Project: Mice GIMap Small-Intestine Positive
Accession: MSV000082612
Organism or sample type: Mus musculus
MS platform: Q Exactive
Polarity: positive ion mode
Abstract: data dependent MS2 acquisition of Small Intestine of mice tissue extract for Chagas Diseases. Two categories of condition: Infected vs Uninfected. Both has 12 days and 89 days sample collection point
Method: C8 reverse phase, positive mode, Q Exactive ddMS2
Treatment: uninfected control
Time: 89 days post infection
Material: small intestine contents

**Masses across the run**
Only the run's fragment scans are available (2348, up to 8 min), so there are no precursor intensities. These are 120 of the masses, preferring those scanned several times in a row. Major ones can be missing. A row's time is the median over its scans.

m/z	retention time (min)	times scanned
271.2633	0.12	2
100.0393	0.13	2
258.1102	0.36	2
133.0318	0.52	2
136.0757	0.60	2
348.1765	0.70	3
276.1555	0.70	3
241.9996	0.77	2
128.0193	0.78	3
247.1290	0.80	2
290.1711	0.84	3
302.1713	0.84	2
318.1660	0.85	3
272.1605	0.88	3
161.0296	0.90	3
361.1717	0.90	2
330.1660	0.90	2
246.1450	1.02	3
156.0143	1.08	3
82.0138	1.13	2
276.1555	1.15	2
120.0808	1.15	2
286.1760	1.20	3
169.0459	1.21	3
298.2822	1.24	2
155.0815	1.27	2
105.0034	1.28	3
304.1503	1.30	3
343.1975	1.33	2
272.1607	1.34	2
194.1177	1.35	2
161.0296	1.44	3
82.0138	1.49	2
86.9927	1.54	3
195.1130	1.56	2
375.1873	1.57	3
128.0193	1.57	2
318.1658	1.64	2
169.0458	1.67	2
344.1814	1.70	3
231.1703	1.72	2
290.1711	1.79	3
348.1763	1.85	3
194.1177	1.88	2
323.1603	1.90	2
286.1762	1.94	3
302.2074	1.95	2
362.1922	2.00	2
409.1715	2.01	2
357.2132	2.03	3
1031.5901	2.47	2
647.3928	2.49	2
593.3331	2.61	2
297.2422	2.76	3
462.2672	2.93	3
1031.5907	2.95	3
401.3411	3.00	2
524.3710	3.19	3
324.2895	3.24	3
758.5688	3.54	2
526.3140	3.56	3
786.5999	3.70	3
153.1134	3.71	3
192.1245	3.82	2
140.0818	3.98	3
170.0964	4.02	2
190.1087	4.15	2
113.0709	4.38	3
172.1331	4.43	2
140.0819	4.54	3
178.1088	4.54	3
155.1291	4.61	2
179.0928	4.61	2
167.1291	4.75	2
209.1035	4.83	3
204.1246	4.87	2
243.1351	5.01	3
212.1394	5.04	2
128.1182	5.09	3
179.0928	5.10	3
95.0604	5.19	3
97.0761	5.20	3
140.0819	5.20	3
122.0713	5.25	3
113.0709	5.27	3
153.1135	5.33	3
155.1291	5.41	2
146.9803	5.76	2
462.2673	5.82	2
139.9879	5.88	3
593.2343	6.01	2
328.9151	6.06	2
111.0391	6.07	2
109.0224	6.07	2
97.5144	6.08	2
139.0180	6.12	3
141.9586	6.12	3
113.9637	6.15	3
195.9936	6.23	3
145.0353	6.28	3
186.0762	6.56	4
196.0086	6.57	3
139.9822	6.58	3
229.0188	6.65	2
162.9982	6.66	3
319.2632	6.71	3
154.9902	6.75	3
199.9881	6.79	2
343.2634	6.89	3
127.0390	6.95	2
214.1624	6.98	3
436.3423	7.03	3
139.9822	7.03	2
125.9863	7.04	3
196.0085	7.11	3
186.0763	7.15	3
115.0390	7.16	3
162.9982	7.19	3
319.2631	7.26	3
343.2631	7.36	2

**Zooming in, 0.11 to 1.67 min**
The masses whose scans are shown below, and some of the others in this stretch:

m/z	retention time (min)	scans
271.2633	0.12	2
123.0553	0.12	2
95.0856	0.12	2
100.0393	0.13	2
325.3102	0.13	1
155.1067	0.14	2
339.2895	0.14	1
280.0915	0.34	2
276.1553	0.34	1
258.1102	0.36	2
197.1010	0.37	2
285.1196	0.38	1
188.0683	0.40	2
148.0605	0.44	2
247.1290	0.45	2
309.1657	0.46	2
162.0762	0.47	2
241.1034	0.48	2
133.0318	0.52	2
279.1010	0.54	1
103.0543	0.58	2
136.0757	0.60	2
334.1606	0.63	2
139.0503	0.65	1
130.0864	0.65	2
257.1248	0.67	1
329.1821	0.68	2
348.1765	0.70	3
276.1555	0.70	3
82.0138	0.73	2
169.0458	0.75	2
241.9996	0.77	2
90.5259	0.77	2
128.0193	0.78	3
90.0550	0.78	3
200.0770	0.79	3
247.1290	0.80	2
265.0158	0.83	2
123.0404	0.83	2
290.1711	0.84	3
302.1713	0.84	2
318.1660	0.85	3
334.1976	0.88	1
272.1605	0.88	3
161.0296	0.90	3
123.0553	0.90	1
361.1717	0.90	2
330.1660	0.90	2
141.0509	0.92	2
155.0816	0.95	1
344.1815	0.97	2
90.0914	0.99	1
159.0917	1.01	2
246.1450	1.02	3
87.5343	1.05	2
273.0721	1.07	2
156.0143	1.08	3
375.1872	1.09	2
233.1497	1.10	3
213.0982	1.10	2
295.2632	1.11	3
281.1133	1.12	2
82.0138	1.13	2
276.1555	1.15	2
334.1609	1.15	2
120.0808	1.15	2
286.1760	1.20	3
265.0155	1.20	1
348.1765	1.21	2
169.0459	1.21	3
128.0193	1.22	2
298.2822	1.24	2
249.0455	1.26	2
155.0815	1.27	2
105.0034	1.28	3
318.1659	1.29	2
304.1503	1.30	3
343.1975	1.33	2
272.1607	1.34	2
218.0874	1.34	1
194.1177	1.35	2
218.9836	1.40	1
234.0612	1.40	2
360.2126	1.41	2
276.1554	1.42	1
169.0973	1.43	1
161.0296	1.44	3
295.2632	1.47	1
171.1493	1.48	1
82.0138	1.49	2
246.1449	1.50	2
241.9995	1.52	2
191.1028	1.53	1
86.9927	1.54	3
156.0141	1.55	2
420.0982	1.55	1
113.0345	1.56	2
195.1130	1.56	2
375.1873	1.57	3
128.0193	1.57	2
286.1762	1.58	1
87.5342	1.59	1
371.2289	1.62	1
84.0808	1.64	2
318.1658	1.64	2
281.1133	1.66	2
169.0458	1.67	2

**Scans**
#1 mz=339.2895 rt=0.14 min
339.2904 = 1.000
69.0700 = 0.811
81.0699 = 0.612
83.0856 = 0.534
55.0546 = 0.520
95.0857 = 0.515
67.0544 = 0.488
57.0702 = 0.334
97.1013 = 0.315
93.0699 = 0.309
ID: [M+H-H2O]+ of MG 18:1, C21H40O4; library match, given at the level the spectrum supports. The chain is known only by its carbons and double bonds. (monoacylglycerol).
Peaks:
  m/z 55.0546 C4H7+
  m/z 57.0702 C4H9+
  m/z 67.0544 C5H7+
  m/z 69.0700 C5H9+
  m/z 81.0699 C6H9+
  m/z 83.0856 C6H11+
  m/z 93.0699 C7H9+
  m/z 95.0857 C7H11+
  m/z 97.1013 C7H13+
  m/z 339.2904 C21H39O3+ (precursor)

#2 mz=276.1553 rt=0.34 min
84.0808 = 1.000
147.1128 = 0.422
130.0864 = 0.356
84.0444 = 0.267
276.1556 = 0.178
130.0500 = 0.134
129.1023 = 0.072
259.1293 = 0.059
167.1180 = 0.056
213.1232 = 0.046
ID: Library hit: C(=O)(O)C(N)CCCCNC(=O)CCC(N)C(=O)O; C11H21N3O5; [M+H]+. Class: Organic acids and derivatives > Carboxylic acids and derivatives.
Peaks:
  m/z 84.0444 C4H6NO+
  m/z 84.0808 C5H10N+
  m/z 129.1023 C6H13N2O+
  m/z 130.0500 C5H8NO3+
  m/z 130.0864 C6H12NO2+
  m/z 147.1128 C6H15N2O2+
  m/z 167.1180 C9H15N2O+
  m/z 213.1232 C10H17N2O3+ loss of CH5NO2
  m/z 259.1293 C11H19N2O5+ loss of NH3
  m/z 276.1556 C11H22N3O5+ (precursor)

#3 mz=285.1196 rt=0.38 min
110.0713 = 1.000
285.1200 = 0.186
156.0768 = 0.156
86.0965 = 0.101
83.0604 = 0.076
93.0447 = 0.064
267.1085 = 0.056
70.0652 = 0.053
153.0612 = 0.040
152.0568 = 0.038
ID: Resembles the [M+H]+ spectrum of N-Acetylhistidine (CC(=O)NC(Cc1cnc[nH]1)C(=O)O, m/z 198.0873); the precursor differs by +C3H5NO2. Likely C11H16N4O5, observed as [M+H]+. The formula is firmer than the structure.
Peaks:
  m/z 83.0604 C4H7N2+
  m/z 93.0447 C5H5N2+
  m/z 110.0713 C5H8N3+
  m/z 156.0768 C6H10N3O2+
  m/z 267.1085 C11H15N4O4+ loss of H2O
  m/z 285.1200 C11H17N4O5+ (precursor)

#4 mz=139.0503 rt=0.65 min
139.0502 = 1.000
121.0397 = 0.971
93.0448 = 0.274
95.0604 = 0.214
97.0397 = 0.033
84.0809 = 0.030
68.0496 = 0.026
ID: Level 2: Urocanic acid | C6H6N2O2 | [M+H]+ | O=C(O)C=Cc1c[nH]cn1. Belongs to Azoles.
Peaks:
  m/z 68.0496 C4H6N+ loss of C2HNO2
  m/z 93.0448 C5H5N2+ loss of CH2O2
  m/z 95.0604 C5H7N2+ loss of CO2
  m/z 97.0397 C4H5N2O+ loss of C2H2O
  m/z 121.0397 C6H5N2O+ loss of H2O
  m/z 139.0502 C6H7N2O2+ (precursor)

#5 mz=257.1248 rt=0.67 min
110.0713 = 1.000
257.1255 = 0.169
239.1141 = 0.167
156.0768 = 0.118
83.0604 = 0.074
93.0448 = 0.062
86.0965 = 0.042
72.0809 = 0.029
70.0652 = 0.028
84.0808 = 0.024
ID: Ion C10H17N4O4+, likely [M+H]+ of C10H16N4O4; structure open. (p = 0.97). Class: Carboxylic acids and derivatives.
Chance of each structure for C10H16N4O4 [M+H]+:
  Histidylthreonine, CC(O)C(NC(=O)C(N)Cc1c[nH]cn1)C(=O)O: 0.37
  Thr-His, CC(O)C(N)C(=O)NC(Cc1cnc[nH]1)C(=O)O: 0.07
  something else: 0.56
Peaks:
  m/z 83.0604 C4H7N2+
  m/z 86.0965 C5H12N+
  m/z 93.0448 C5H5N2+
  m/z 110.0713 C5H8N3+
  m/z 156.0768 C6H10N3O2+
  m/z 239.1141 C10H15N4O3+ loss of H2O
  m/z 257.1255 C10H17N4O4+ (precursor)

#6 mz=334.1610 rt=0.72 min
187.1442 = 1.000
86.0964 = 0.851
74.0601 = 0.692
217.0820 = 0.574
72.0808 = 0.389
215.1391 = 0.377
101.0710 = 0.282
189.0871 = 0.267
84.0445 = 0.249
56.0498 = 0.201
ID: Tentatively Thr-Asp-Val, CC(C)C(NC(=O)C(CC(=O)O)NC(=O)C(N)C(C)O)C(=O)O or a related isomer (C13H23N3O7, [M+H]+). (p = 0.56).
Peaks:
  m/z 56.0498 C3H6N+
  m/z 72.0808 C4H10N+
  m/z 74.0601 C3H8NO+
  m/z 84.0445 C4H6NO+
  m/z 86.0964 C5H12N+
  m/z 101.0710 C4H9N2O+
  m/z 187.1442 C9H19N2O2+
  m/z 189.0871 C7H13N2O4+
  m/z 215.1391 C10H19N2O3+
  m/z 217.0820 C8H13N2O5+

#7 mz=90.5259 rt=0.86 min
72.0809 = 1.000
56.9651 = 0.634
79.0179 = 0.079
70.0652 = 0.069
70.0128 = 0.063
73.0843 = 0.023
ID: No confident formula. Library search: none.

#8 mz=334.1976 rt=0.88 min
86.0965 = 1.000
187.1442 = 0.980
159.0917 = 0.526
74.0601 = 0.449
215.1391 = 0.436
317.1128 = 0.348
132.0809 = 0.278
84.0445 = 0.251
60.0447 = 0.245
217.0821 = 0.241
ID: Composition C14H28N3O6+; not identified further. (p = 0.99).
Peaks:
  m/z 60.0447 C2H6NO+
  m/z 74.0601 C3H8NO+
  m/z 84.0445 C4H6NO+
  m/z 86.0965 C5H12N+
  m/z 132.0809 C9H10N+
  m/z 159.0917 C10H11N2+
  m/z 187.1442 C9H19N2O2+
  m/z 215.1391 C10H19N2O3+
  m/z 217.0821 C8H13N2O5+

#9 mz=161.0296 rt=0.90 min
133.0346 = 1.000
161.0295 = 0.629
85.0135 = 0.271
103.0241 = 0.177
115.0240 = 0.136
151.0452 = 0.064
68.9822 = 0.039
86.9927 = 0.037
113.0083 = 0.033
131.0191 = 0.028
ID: Probably not a sample metabolite as such: magnesium adduct ion, MgC4H9O5+. (p = 0.59)

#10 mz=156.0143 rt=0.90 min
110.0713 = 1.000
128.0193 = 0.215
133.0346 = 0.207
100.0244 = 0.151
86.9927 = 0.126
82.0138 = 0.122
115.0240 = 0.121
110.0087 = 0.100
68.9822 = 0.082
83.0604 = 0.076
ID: Probably not a sample metabolite as such: magnesium adduct ion, MgC4H6NO4+. (p = 0.60)

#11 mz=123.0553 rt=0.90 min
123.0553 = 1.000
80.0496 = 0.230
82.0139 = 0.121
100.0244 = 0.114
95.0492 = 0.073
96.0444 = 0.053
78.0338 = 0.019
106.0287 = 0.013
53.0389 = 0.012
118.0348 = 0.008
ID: [M+H]+ of C6H6N2O; best candidate, uncertain: Nicotinamide, NC(=O)c1cccnc1.

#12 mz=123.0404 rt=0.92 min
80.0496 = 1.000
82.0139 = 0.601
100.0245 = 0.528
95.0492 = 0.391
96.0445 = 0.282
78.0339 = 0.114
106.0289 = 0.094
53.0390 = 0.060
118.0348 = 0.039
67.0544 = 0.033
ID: Probably not a sample metabolite as such: magnesium adduct ion, MgC4H7N2O+. (p = 0.75)

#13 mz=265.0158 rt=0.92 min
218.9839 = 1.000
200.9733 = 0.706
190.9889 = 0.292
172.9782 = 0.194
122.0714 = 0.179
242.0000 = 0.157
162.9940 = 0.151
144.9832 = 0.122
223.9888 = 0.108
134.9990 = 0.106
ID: No confident formula. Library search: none.

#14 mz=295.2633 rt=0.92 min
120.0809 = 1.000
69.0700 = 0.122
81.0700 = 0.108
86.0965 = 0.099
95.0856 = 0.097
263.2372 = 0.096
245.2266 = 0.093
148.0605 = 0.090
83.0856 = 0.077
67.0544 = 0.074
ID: By mass alone: 95.0856 C7H11+, 86.0965 C5H12N+, 83.0856 C6H11+, 81.0700 C6H9+, 69.0700 C5H9+, 67.0544 C5H7+. No confident formula. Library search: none.

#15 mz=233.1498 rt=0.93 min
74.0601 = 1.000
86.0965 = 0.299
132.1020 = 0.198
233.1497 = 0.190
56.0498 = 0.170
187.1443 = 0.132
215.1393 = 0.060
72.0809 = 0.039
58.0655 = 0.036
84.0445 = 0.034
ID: Ion C10H21N2O4+, likely [M+H]+ of C10H20N2O4; structure open. (p = 0.99). Class: Carboxylic acids and derivatives.
Peaks:
  m/z 56.0498 C3H6N+
  m/z 74.0601 C3H8NO+
  m/z 86.0965 C5H12N+
  m/z 132.1020 C6H14NO2+
  m/z 187.1443 C9H19N2O2+ loss of CH2O2
  m/z 215.1393 C10H19N2O3+ loss of H2O
  m/z 233.1497 C10H21N2O4+ (precursor)

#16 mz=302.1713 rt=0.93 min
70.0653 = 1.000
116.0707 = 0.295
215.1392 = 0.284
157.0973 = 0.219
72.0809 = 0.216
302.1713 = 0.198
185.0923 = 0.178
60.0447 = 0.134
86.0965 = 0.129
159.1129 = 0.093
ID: Likely Ser-Pro-Val, CC(C)C(NC(=O)C1CCCN1C(=O)C(N)CO)C(=O)O or a close isomer (C13H23N3O5, [M+H]+). (p = 0.71). Class: Carboxylic acids and derivatives.
Peaks:
  m/z 60.0447 C2H6NO+
  m/z 70.0653 C4H8N+
  m/z 72.0809 C4H10N+
  m/z 86.0965 C5H12N+
  m/z 116.0707 C5H10NO2+
  m/z 157.0973 C7H13N2O2+
  m/z 159.1129 C7H15N2O2+
  m/z 185.0923 C8H13N2O3+
  m/z 215.1392 C10H19N2O3+ loss of C3H5NO2
  m/z 302.1713 C13H24N3O5+ (precursor)

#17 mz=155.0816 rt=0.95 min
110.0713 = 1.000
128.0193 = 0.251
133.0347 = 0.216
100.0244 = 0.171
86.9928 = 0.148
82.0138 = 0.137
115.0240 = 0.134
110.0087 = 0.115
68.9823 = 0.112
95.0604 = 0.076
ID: Composition C7H11N2O2+; not identified further. This scan alone may not settle the call. Much of the strong signal is not assigned to this ion.

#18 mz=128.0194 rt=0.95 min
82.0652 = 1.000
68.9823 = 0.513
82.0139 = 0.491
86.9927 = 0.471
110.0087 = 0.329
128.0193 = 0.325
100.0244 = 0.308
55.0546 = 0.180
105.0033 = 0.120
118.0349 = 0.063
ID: Probably not a sample metabolite as such: magnesium adduct ion, MgC3H6NO3+. This scan alone may not settle the call. (p = 0.85)

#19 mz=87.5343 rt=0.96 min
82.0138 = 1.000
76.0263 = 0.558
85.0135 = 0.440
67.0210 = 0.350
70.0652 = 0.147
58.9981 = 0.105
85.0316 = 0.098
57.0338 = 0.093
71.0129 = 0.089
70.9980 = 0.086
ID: No confident formula. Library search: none.

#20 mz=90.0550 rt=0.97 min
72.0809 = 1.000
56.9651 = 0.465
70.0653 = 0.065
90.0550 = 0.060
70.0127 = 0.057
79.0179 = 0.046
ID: Composition C3H8NO2+; not identified further. Much of the strong signal is not assigned to this ion.

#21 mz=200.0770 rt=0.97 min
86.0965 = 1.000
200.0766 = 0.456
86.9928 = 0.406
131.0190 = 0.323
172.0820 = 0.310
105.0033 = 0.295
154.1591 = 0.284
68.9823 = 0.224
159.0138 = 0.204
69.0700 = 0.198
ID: Neutral losses: CO to 172.0820. No confident formula. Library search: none.

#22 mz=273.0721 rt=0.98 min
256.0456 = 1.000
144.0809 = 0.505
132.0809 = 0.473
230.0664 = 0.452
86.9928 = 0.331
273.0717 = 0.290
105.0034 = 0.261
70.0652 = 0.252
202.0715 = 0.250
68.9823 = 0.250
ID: Neutral losses: NH3 to 256.0456, HNCO to 230.0664. Formula candidates: C10H13N2O7+ 0.64; C11H17N2O2S2+ 0.33. If right, neutral C10H12N2O7, [M+H]+. Under C10H13N2O7+: assigned ions: 256.0456 C10H10NO7+, 230.0664 C9H12NO6+, 202.0715 C8H12NO5+, 132.0809 C9H10N+, 70.0652 C4H8N+. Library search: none.

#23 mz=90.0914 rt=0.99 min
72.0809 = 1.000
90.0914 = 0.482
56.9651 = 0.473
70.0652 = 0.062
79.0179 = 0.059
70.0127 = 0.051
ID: Tentatively Dimethylethanolamine, CN(C)CCO or a related isomer (C4H11NO, [M+H]+). (p = 0.51). Class: Organonitrogen compounds.
Chance of each structure for C4H11NO [M+H]+:
  Dimethylethanolamine, CN(C)CCO: 0.49
  something else: 0.51
Peaks:
  m/z 72.0809 C4H10N+ loss of H2O
  m/z 90.0914 C4H12NO+ (precursor)

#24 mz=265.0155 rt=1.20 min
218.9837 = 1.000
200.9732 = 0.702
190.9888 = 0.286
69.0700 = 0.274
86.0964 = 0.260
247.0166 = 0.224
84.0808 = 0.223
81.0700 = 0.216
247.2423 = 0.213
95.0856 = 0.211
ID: No confident formula. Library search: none.

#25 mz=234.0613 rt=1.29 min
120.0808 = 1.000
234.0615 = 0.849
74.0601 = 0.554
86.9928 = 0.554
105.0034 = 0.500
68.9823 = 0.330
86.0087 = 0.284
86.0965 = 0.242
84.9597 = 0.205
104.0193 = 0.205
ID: By mass alone: 74.0601 C3H8NO+. No confident formula. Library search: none.

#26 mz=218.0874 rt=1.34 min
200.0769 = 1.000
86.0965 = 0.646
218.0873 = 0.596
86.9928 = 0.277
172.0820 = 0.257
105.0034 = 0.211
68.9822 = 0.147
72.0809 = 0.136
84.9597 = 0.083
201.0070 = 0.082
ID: Neutral losses: H2O to 200.0769, CH2O2 to 172.0820. No confident formula. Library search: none.

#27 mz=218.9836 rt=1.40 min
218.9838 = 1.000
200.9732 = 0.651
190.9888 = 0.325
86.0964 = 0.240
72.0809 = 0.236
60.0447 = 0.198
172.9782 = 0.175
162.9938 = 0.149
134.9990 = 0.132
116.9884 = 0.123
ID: Ion formula probably C7H4N2NaO3S+. The call may need more than this one scan. (p = 0.69).
Peaks:
  m/z 134.9990 C4H4N2NaS+ loss of C3O3
  m/z 162.9938 C5H4N2NaOS+ loss of C2O2
  m/z 190.9888 C6H4N2NaO2S+ loss of CO
  m/z 218.9838 C7H4N2NaO3S+ (precursor)

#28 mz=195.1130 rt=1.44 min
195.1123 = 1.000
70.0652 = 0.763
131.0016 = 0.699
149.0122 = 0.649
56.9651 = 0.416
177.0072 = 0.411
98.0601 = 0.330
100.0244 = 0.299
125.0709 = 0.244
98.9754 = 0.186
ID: Ion C10H15N2O2+, likely [M+H]+ of C10H14N2O2; structure open. Much of the strong signal is not assigned to this ion.

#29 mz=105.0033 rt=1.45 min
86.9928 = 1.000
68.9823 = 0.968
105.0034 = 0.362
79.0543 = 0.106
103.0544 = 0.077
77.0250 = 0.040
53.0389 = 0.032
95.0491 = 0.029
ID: Neutral losses: H2O to 86.9928, 2 H2O to 68.9823. No confident formula. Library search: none.

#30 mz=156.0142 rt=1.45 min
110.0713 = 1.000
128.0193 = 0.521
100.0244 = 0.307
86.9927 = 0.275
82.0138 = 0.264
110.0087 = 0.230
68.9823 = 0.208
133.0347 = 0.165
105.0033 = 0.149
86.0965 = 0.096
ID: Neutral losses: CO to 128.0193, CH2O2 to 110.0087, C2H2O3 to 82.0138. No confident formula. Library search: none.

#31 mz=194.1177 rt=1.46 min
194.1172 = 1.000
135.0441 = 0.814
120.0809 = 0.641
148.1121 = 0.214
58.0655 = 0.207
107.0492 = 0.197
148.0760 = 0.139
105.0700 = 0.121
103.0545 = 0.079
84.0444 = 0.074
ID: Ion C11H16NO2+, likely [M+H]+ of C11H15NO2; structure open. (p = 0.82).
Peaks:
  m/z 58.0655 C3H8N+
  m/z 84.0444 C4H6NO+
  m/z 103.0545 C8H7+ loss of C3H9NO2
  m/z 105.0700 C8H9+ loss of C3H7NO2
  m/z 107.0492 C7H7O+ loss of C4H9NO
  m/z 120.0809 C8H10N+ loss of C3H6O2
  m/z 135.0441 C8H7O2+ loss of C3H9N
  m/z 148.0760 C9H10NO+ loss of C2H6O
  m/z 148.1121 C10H14N+ loss of CH2O2
  m/z 194.1172 C11H16NO2+ (precursor)

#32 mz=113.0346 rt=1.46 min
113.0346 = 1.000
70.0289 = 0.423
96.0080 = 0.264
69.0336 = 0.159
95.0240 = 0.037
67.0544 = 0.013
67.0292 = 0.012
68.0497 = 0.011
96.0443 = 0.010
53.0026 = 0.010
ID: Tentatively Uracil, O=c1cc[nH]c(=O)[nH]1 or a related isomer (C4H4N2O2, [M+H]+). (p = 0.58). Class: Diazines.
Chance of each structure for C4H4N2O2 [M+H]+:
  Uracil, O=c1cc[nH]c(=O)[nH]1: 0.40
  something else: 0.60
Peaks:
  m/z 70.0289 C3H4NO+ loss of HNCO
  m/z 95.0240 C4H3N2O+ loss of H2O
  m/z 96.0080 C4H2NO2+ loss of NH3
  m/z 113.0346 C4H5N2O2+ (precursor)

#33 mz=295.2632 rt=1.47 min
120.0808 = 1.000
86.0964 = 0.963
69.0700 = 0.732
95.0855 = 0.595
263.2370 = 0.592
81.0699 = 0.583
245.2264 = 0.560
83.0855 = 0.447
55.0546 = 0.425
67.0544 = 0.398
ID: Neutral losses: CH4O to 263.2370. By mass alone: 95.0855 C7H11+, 86.0964 C5H12N+, 83.0855 C6H11+, 81.0699 C6H9+, 69.0700 C5H9+, 67.0544 C5H7+, 55.0546 C4H7+. Often a marker: 86.0964 (leucine or isoleucine immonium); isomers are possible. No confident formula. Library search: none.

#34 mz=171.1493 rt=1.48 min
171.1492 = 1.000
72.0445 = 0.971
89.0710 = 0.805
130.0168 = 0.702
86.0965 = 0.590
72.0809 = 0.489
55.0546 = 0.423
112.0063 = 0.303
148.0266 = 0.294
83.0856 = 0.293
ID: Ion C9H19N2O+, likely [M+H]+ of C9H18N2O; structure open. (p = 0.82).
Peaks:
  m/z 55.0546 C4H7+
  m/z 72.0445 C3H6NO+ loss of C6H13N
  m/z 72.0809 C4H10N+ loss of C5H9NO
  m/z 83.0856 C6H11+ loss of C3H8N2O
  m/z 86.0965 C5H12N+ loss of C4H7NO
  m/z 89.0710 C3H9N2O+ loss of C6H10
  m/z 171.1492 C9H19N2O+ (precursor)

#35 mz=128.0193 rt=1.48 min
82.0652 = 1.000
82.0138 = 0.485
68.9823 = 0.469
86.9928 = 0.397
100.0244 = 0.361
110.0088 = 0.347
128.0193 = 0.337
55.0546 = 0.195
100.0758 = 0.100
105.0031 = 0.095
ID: Neutral losses: H2O to 110.0088, CO to 100.0244, CH2O2 to 82.0138. No confident formula. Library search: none.

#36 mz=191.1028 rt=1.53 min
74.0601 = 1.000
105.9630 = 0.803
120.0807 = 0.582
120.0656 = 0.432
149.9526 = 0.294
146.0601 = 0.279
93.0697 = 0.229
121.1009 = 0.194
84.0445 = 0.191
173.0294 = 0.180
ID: Ion C7H15N2O4+, likely [M+H]+ of C7H14N2O4; structure open.

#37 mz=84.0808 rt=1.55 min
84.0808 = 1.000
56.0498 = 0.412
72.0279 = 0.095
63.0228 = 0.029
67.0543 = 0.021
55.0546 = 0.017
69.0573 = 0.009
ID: Composition C5H10N+; not identified further. Possibly formed in the source. (p = 1.00).
Peaks:
  m/z 55.0546 C4H7+ loss of CH3N
  m/z 56.0498 C3H6N+ loss of C2H4
  m/z 67.0543 C5H7+ loss of NH3
  m/z 84.0808 C5H10N+ (precursor)

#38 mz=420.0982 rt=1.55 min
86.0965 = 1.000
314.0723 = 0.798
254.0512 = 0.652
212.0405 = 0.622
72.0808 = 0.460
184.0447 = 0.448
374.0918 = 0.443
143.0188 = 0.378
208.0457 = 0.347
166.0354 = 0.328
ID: Neutral losses: CH2O2 to 374.0918. Formula candidates: C21H18F3NO3P+ 0.89. Under C21H18F3NO3P+: assigned ions: 86.0965 C5H12N+, 72.0808 C4H10N+. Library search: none.

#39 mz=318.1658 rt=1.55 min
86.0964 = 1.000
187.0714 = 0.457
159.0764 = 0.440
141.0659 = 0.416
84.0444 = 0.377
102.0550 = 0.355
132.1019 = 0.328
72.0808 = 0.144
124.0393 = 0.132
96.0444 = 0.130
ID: Ion C13H24N3O6+, likely [M+H]+ of C13H23N3O6; structure open. (p = 1.00).
Chance of each structure for C13H23N3O6 [M+H]+:
  Glu-Gly-Ile, CCC(C)C(NC(=O)CNC(=O)C(N)CCC(=O)O)C(=O)O: 0.09
  Glu-Gly-Leu, CC(C)CC(NC(=O)CNC(=O)C(N)CCC(=O)O)C(=O)O: 0.04
  Gly-Glu-Ile, CCC(C)C(NC(=O)C(CCC(=O)O)NC(=O)CN)C(=O)O: 0.04
  Gly-Glu-Leu, CC(C)CC(NC(=O)C(CCC(=O)O)NC(=O)CN)C(=O)O: 0.03
  something else: 0.80
Peaks:
  m/z 72.0808 C4H10N+
  m/z 84.0444 C4H6NO+
  m/z 86.0964 C5H12N+
  m/z 96.0444 C5H6NO+
  m/z 102.0550 C4H8NO2+
  m/z 124.0393 C6H6NO2+
  m/z 132.1019 C6H14NO2+
  m/z 141.0659 C6H9N2O2+
  m/z 159.0764 C6H11N2O3+
  m/z 187.0714 C7H11N2O4+

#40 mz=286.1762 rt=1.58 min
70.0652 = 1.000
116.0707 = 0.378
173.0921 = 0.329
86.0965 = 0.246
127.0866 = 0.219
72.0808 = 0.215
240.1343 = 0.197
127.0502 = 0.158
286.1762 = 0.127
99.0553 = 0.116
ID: Ion C13H24N3O4+, likely [M+H]+ of C13H23N3O4; structure open. (p = 0.94).
Chance of each structure for C13H23N3O4 [M+H]+:
  Gly-Pro-Ile, CCC(C)C(NC(=O)C1CCCN1C(=O)CN)C(=O)O: 0.15
  Gly-Pro-Leu, CC(C)CC(NC(=O)C1CCCN1C(=O)CN)C(=O)O: 0.10
  something else: 0.75
Peaks:
  m/z 70.0652 C4H8N+
  m/z 72.0808 C4H10N+
  m/z 86.0965 C5H12N+
  m/z 99.0553 C4H7N2O+
  m/z 116.0707 C5H10NO2+
  m/z 127.0502 C5H7N2O2+
  m/z 127.0866 C6H11N2O+
  m/z 173.0921 C7H13N2O3+
  m/z 240.1343 C11H18N3O3+ loss of C2H6O
  m/z 286.1762 C13H24N3O4+ (precursor)

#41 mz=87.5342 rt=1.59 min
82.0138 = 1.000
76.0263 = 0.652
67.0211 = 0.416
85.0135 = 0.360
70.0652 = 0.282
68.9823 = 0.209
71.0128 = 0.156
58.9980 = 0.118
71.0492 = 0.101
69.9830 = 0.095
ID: No confident formula. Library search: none.

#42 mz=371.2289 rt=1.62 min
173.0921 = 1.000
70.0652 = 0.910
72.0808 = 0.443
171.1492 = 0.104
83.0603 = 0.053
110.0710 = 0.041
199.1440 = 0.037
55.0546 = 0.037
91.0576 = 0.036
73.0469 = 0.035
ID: Ion C17H31N4O5+, likely [M+H]+ of C17H30N4O5; structure open. (p = 0.97).
Chance of each structure for C17H30N4O5 [M+H]+:
  CC(C)C(N)C(=O)NC(C(=O)N1CCCC1C(=O)NCC(=O)O)C(C)C (in silico): 0.17
  something else: 0.83
Peaks:
  m/z 70.0652 C4H8N+
  m/z 72.0808 C4H10N+
  m/z 83.0603 C4H7N2+
  m/z 110.0710 C5H8N3+
  m/z 171.1492 C9H19N2O+
  m/z 173.0921 C7H13N2O3+

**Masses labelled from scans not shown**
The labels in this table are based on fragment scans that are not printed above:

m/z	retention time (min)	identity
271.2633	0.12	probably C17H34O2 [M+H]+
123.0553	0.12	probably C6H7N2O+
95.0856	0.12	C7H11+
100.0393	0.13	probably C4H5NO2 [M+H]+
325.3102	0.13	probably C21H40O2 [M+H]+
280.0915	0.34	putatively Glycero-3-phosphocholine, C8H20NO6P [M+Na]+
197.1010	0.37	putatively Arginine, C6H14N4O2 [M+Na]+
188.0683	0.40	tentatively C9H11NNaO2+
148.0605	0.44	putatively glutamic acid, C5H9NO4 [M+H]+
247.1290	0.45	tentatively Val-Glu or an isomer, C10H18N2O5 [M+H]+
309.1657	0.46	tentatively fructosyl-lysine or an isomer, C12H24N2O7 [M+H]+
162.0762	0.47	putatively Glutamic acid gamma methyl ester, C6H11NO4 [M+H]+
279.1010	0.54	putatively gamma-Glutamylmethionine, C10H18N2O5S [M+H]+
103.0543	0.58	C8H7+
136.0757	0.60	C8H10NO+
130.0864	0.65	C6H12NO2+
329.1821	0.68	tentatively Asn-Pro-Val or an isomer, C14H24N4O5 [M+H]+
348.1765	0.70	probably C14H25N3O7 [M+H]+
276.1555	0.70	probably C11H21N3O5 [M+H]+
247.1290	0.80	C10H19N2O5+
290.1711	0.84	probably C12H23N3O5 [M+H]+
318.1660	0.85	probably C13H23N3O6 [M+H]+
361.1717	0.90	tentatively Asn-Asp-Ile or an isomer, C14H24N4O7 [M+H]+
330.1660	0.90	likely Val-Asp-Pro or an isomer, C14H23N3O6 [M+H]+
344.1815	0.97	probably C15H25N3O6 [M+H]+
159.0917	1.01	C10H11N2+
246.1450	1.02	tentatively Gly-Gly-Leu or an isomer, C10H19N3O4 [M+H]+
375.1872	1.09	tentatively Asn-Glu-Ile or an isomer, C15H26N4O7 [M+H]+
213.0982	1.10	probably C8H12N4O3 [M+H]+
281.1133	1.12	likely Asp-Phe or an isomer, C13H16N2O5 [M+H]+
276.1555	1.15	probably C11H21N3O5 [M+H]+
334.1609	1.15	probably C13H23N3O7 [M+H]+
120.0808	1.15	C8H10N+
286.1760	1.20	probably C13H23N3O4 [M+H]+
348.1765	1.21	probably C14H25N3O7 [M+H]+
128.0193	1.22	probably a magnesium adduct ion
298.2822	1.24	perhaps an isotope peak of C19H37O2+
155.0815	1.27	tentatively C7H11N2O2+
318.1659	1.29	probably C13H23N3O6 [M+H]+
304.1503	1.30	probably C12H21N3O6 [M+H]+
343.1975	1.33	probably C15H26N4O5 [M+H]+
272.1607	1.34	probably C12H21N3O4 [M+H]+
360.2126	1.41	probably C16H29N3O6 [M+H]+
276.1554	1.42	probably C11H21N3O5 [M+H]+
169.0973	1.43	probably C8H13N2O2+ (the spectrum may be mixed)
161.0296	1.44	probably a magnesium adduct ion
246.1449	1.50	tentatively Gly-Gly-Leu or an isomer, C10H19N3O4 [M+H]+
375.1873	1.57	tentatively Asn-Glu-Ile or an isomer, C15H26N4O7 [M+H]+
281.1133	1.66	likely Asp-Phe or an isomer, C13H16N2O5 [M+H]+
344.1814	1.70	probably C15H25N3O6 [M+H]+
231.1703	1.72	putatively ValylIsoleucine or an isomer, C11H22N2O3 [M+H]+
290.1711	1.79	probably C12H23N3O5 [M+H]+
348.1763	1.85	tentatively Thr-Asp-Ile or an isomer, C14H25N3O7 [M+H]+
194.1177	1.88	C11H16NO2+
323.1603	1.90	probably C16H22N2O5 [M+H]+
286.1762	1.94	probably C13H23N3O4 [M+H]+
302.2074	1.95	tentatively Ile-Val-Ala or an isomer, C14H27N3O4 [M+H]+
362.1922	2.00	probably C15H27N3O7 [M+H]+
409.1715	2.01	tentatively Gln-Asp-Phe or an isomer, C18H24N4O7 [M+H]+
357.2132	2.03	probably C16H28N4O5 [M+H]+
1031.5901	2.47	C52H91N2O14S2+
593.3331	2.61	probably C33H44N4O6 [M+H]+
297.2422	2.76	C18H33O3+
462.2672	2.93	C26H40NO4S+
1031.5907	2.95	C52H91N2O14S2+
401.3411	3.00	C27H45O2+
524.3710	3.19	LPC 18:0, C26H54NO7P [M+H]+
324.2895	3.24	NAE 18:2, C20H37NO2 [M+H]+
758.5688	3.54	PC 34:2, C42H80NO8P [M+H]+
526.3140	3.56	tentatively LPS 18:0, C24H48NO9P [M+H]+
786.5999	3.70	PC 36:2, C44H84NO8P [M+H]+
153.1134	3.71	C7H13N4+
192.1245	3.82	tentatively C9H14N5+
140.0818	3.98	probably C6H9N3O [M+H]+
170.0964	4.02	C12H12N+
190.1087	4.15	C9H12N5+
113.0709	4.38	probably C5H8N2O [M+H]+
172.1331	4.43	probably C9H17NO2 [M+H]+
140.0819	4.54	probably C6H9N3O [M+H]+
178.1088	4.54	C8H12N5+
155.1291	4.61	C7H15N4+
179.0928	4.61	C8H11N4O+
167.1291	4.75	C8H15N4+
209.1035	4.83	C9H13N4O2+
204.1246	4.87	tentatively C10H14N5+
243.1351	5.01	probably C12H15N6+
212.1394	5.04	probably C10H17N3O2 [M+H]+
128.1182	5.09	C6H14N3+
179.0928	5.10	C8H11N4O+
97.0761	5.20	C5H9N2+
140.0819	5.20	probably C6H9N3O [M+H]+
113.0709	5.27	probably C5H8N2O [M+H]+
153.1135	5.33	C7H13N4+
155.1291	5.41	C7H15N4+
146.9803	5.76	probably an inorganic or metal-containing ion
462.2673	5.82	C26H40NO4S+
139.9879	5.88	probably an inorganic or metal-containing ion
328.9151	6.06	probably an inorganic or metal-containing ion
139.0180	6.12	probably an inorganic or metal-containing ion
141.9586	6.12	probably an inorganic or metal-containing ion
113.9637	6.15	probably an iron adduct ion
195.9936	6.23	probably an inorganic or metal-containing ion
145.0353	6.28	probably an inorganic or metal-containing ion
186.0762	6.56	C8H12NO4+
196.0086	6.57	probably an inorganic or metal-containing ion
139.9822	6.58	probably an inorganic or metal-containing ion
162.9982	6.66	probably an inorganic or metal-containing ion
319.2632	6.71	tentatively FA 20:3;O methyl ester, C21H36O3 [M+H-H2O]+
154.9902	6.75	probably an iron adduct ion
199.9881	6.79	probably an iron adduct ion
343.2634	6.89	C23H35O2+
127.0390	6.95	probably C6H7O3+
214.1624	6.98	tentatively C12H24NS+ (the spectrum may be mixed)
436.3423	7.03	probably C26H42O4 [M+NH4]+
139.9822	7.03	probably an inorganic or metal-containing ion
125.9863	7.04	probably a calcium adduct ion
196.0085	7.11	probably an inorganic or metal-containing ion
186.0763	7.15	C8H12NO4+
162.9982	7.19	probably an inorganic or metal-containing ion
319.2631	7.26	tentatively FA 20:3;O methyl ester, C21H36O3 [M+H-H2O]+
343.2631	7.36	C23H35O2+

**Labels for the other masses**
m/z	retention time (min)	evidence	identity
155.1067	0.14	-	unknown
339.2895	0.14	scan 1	putatively MG 18:1, C21H40O4 [M+H-H2O]+
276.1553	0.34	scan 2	putatively NC(CCCCNC(=O)CCC(N)C(=O)O)C(=O)O, C11H21N3O5 [M+H]+
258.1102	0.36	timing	probably [M+H]+ of the molecule that gives 280.0915 (putatively Glycero-3-phosphocholine)
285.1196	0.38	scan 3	probably C11H16N4O5 [M+H]+
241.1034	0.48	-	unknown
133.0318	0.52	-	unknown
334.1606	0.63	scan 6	tentatively Thr-Asp-Val or an isomer, C13H23N3O7 [M+H]+
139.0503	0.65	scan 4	putatively Urocanic acid, C6H6N2O2 [M+H]+
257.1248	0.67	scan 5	probably C10H16N4O4 [M+H]+
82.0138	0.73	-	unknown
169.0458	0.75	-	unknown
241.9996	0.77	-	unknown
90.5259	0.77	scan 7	unknown
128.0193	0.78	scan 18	probably a magnesium adduct ion
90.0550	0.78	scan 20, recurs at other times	probably C3H8NO2+ (the spectrum may be mixed) (perhaps background, or a peak's tail)
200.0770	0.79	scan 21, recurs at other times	unknown (perhaps background, or a peak's tail)
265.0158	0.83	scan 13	unknown
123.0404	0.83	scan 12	probably a magnesium adduct ion
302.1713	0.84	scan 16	likely Ser-Pro-Val or an isomer, C13H23N3O5 [M+H]+
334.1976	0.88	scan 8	C14H28N3O6+
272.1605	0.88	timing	probably [M+H-H2O]+ of the molecule that gives 290.1711 (C12H23N3O5)
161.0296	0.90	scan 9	probably a magnesium adduct ion
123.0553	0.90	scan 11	tentatively Nicotinamide, C6H6N2O [M+H]+
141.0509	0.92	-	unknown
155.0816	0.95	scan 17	probably C7H11N2O2+ (the spectrum may be mixed)
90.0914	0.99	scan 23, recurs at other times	tentatively Dimethylethanolamine or an isomer, C4H11NO [M+H]+ (perhaps background, or a peak's tail)
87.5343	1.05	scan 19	unknown
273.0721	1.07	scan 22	unknown
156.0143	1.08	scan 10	probably a magnesium adduct ion
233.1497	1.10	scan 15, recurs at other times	probably C10H20N2O4 [M+H]+ (perhaps background, or a peak's tail)
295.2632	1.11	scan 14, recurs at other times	unknown (perhaps background, or a peak's tail)
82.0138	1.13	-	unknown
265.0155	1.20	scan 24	unknown
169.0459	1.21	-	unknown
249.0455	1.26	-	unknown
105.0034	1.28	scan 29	unknown
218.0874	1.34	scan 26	unknown
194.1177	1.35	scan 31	probably C11H15NO2 [M+H]+
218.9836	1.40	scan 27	tentatively C7H4N2NaO3S+
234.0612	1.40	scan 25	unknown
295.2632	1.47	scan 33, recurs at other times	unknown (perhaps background, or a peak's tail)
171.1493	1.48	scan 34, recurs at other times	probably C9H18N2O [M+H]+ (perhaps background, or a peak's tail)
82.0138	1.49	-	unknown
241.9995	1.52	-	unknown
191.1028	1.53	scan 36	probably C7H14N2O4 [M+H]+
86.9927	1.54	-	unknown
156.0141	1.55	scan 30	unknown
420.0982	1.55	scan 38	unknown
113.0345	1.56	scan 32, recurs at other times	tentatively Uracil or an isomer, C4H4N2O2 [M+H]+ (perhaps background, or a peak's tail)
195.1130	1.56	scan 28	probably C10H14N2O2 [M+H]+ (the spectrum may be mixed)
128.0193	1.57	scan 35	unknown
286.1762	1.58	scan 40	probably C13H23N3O4 [M+H]+
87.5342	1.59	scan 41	unknown
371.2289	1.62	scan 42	probably C17H30N4O5 [M+H]+
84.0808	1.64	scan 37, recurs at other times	C5H10N+ (perhaps background, or a peak's tail)
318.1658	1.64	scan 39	probably C13H23N3O6 [M+H]+
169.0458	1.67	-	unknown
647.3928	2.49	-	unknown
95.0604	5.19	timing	probably [M+H-H2O]+ of the molecule that gives 113.0709 (C5H8N2O)
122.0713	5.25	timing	probably [M+H-H2O]+ of the molecule that gives 140.0819 (C6H9N3O)
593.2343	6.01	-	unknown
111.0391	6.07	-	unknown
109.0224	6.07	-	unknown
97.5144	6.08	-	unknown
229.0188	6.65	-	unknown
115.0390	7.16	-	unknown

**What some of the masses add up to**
- At 0.34 min, 2 masses probably come from one molecule, putatively Glycero-3-phosphocholine (C8H20NO6P): 280.0915 [M+Na]+ and 258.1102 [M+H]+.
- At 0.84 min, 2 masses probably come from one molecule, C12H23N3O5: 290.1711 [M+H]+ and 272.1605 [M+H-H2O]+.
- At 5.20 min, 2 masses probably come from one molecule, C6H9N3O: 140.0819 [M+H]+ and 122.0713 [M+H-H2O]+.
- At 5.27 min, 2 masses probably come from one molecule, C5H8N2O: 113.0709 [M+H]+ and 95.0604 [M+H-H2O]+.